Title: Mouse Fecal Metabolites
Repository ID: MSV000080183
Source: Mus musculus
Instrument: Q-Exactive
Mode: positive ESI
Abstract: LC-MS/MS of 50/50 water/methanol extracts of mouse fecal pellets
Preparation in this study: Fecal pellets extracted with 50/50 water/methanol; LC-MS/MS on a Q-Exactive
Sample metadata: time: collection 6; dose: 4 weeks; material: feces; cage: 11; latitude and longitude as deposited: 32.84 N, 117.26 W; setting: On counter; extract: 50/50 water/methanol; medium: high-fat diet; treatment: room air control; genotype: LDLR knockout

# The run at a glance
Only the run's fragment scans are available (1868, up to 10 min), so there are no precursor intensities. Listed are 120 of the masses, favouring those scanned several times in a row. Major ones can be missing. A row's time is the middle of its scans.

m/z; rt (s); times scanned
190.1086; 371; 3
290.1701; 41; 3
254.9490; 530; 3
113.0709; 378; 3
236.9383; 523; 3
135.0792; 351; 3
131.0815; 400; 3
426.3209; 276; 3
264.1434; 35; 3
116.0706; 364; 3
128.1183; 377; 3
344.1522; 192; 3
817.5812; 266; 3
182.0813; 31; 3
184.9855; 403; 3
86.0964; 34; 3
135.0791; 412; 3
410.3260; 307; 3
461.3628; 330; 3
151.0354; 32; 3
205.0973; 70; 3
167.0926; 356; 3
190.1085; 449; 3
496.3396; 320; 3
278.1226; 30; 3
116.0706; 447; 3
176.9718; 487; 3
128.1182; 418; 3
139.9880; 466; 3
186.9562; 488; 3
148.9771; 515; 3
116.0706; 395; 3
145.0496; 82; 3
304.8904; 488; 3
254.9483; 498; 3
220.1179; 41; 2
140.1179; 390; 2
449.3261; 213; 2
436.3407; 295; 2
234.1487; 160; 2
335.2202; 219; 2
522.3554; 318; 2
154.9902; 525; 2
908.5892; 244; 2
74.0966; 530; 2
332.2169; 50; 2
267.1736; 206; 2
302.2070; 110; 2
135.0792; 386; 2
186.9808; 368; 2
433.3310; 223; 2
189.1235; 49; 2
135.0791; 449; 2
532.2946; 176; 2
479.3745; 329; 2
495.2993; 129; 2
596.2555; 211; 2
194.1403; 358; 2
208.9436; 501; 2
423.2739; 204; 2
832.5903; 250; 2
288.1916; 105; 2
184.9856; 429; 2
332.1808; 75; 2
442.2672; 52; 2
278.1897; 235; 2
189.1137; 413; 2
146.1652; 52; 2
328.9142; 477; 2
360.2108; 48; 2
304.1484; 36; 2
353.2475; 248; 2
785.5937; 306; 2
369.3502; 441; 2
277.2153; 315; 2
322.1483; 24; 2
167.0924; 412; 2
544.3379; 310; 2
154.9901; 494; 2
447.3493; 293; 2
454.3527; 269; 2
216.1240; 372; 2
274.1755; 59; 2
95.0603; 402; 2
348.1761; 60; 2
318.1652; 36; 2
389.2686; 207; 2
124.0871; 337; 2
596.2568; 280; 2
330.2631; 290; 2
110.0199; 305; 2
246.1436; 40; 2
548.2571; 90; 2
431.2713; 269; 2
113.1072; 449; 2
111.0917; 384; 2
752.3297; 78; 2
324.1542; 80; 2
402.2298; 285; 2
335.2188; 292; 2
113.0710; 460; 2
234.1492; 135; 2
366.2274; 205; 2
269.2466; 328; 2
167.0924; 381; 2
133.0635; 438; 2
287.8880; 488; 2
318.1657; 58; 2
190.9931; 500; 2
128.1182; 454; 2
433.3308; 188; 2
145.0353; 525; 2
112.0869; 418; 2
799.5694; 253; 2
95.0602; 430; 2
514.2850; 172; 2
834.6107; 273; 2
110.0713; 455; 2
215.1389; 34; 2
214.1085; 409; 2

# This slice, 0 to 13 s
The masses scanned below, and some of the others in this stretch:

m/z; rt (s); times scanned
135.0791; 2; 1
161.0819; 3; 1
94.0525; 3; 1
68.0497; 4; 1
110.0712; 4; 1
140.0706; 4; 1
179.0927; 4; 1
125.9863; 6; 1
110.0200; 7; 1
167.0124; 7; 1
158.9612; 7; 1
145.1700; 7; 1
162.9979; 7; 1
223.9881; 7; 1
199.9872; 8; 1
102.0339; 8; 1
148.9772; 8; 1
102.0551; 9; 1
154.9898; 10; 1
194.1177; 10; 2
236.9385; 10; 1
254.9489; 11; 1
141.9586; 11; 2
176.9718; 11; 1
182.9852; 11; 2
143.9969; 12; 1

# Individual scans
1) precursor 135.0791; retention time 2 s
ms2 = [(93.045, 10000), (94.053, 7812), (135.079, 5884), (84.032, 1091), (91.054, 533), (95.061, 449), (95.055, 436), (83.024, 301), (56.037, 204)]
Ion formula probably C9H11O+. A better scan would help confirm this. Much of the strong signal is not assigned to this ion.

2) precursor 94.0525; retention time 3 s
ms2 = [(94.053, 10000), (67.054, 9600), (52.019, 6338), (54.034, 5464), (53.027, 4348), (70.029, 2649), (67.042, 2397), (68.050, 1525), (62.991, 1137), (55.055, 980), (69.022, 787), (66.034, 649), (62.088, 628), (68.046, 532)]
Losses from the precursor: HCN to 67.042. Low-mass fragments fit 66.034 C4H4N+, 54.034 C3H4N+, 52.019 C3H2N+. No formula scored well. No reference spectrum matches.

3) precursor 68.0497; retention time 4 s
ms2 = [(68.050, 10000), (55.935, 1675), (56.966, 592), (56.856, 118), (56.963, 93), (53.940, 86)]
Ion formula probably C4H6N+. Possibly formed in the source.

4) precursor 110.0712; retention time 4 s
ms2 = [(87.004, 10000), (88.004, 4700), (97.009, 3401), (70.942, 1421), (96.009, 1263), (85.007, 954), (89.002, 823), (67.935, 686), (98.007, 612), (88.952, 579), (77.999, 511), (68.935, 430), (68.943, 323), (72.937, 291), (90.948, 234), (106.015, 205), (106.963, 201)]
The ion is C5H8N3+. A better scan would help confirm this. Much of the strong signal is not assigned to this ion.

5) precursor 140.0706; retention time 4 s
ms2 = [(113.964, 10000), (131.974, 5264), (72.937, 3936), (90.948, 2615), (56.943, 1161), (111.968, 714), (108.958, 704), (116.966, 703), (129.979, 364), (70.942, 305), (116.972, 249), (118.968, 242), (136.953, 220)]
Likely inorganic or metal-containing ion. Estimated probability 0.80.

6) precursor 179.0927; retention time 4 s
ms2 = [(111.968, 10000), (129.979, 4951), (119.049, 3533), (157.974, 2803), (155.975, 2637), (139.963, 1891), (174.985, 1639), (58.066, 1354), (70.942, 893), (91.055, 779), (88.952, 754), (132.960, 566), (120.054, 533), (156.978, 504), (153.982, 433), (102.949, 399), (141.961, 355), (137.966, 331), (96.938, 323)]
Ion formula probably C8H11N4O+. A better scan would help confirm this. Much of the strong signal is not assigned to this ion.

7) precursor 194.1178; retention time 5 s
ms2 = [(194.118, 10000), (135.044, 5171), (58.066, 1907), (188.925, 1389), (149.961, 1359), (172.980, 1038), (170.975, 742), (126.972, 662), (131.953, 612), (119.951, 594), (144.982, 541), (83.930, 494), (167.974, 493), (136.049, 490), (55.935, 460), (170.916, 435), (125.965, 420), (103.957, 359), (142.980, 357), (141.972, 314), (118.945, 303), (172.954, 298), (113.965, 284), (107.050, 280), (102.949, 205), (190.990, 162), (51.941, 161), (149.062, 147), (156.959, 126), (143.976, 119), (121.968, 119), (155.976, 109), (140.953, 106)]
Likely formula C11H15NO2 ([M+H]+, ion C11H16NO2+). Estimated probability 0.82.
Candidates for C11H15NO2 [M+H]+, with the chance of each:
- Butyl 4-aminobenzoate, CCCCOC(=O)c1ccc(N)cc1 0.06
- CNC(C)Cc1cccc(C(=O)O)c1 (in silico) 0.04
- CC(N)CCc1ccc2cc1OCO2 0.03
- something else 0.87
Peak formulas, by exact mass:
- 58.066 C3H8N+
- 107.050 C7H7O+
- 135.044 C8H7O2+
- 194.118 C11H16NO2+ (precursor)

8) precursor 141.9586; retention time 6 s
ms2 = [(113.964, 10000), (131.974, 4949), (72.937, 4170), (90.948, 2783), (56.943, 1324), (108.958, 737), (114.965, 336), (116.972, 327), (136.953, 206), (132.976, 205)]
Likely inorganic or metal-containing ion. Estimated probability 0.80.

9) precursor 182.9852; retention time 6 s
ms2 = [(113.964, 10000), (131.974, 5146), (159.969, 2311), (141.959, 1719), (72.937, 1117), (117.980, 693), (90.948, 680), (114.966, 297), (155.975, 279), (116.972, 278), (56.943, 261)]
Likely inorganic or metal-containing ion. Estimated probability 0.80.

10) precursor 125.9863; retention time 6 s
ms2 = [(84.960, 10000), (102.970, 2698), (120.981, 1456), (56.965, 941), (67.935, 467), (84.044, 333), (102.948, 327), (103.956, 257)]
Probably not a sample metabolite as such: calcium adduct ion, CaC3H4NO2+. Estimated probability 0.65.

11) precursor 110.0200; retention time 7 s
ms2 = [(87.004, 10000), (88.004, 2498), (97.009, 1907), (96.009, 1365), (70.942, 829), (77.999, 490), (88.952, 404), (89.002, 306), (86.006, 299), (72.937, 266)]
Likely inorganic or metal-containing ion. A better scan would help confirm this. Estimated probability 0.89.

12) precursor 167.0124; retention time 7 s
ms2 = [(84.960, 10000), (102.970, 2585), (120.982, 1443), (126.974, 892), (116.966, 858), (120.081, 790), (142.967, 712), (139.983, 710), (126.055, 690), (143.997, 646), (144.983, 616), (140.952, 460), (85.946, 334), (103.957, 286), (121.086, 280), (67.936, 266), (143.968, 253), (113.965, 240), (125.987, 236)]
Likely inorganic or metal-containing ion. Estimated probability 0.80.

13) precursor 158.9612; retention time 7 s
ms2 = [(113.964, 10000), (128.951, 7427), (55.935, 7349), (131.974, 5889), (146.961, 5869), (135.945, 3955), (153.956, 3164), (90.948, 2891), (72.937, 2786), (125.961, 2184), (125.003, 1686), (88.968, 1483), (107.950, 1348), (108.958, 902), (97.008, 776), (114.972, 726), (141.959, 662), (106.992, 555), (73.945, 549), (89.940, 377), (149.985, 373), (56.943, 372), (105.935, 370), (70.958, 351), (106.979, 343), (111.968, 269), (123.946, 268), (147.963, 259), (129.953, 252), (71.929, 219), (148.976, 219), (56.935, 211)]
Likely inorganic or metal-containing ion. Estimated probability 0.80.

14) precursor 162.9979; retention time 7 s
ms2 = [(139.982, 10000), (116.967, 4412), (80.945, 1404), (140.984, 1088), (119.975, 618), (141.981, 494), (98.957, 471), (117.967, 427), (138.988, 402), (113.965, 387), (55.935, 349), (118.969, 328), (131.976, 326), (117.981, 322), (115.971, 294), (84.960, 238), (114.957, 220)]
Likely inorganic or metal-containing ion. Estimated probability 0.80.

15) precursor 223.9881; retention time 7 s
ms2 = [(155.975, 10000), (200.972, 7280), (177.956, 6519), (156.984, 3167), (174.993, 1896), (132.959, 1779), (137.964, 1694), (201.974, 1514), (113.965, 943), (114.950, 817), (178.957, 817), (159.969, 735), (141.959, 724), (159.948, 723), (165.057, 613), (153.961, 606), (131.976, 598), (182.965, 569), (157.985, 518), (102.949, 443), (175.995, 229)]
Likely inorganic or metal-containing ion. Estimated probability 0.80.

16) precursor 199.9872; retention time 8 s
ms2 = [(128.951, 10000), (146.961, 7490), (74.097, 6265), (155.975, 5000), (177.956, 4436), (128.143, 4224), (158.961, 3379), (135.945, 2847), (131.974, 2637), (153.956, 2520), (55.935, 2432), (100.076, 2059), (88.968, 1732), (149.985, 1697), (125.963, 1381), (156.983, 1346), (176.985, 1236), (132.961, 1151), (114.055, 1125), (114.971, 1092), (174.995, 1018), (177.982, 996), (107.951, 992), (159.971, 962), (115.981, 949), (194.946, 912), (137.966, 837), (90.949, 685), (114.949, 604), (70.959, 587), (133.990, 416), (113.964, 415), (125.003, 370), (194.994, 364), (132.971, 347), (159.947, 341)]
Likely inorganic or metal-containing ion. Estimated probability 0.80.

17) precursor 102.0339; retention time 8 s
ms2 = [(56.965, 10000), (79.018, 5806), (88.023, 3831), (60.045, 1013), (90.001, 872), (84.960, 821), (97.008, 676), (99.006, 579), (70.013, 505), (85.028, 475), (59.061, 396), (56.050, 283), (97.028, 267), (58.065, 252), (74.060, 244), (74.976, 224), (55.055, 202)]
No formula scored well. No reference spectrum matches.

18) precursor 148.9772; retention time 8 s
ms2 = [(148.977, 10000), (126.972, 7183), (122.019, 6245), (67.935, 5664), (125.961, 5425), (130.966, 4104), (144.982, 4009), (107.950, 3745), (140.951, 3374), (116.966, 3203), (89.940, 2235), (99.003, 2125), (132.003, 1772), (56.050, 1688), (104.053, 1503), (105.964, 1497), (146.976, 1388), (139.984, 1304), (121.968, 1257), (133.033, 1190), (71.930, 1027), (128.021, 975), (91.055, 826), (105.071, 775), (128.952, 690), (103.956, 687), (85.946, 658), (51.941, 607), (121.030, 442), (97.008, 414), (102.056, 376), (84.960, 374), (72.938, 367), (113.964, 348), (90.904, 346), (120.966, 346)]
Likely inorganic or metal-containing ion. Estimated probability 0.80.

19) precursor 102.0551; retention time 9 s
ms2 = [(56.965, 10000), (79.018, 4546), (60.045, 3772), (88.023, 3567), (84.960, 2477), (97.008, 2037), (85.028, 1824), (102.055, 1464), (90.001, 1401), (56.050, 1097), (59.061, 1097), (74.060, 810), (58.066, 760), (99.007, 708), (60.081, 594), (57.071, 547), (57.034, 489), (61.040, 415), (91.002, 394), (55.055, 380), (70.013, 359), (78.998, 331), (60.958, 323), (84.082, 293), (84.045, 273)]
Ion formula probably C4H8NO2+. Much of the strong signal is not assigned to this ion.

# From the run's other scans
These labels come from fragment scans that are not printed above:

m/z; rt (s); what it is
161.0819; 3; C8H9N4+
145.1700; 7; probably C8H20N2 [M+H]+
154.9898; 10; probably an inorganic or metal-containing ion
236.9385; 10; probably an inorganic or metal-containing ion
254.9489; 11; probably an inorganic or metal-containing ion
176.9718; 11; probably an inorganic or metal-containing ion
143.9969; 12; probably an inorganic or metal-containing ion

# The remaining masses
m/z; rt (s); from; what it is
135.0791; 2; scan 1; tentatively C9H11O+ (the spectrum may be mixed)
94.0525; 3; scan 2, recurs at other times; unknown (perhaps background, or a peak's tail)
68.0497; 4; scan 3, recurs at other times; tentatively C4H6N+ (perhaps background, or a peak's tail)
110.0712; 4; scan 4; probably C5H8N3+ (the spectrum may be mixed)
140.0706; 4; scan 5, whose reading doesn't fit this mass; unknown
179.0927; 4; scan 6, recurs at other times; tentatively C8H11N4O+ (the spectrum may be mixed) (perhaps background, or a peak's tail)
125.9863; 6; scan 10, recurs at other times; probably a calcium adduct ion (perhaps background, or a peak's tail)
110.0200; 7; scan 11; probably an inorganic or metal-containing ion
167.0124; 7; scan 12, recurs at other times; probably an inorganic or metal-containing ion (perhaps background, or a peak's tail)
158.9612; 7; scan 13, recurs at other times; probably an inorganic or metal-containing ion (perhaps background, or a peak's tail)
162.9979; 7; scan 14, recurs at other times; probably an inorganic or metal-containing ion (perhaps background, or a peak's tail)
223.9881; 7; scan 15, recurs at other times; probably an inorganic or metal-containing ion (perhaps background, or a peak's tail)
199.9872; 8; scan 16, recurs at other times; probably an inorganic or metal-containing ion (perhaps background, or a peak's tail)
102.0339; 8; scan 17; unknown
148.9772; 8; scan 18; probably an inorganic or metal-containing ion
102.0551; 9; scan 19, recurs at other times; tentatively C4H8NO2+ (the spectrum may be mixed) (perhaps background, or a peak's tail)
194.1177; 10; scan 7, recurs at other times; probably C11H15NO2 [M+H]+ (perhaps background, or a peak's tail)
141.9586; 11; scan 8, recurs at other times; probably an inorganic or metal-containing ion (perhaps background, or a peak's tail)
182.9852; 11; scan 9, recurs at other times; probably an inorganic or metal-containing ion (perhaps background, or a peak's tail)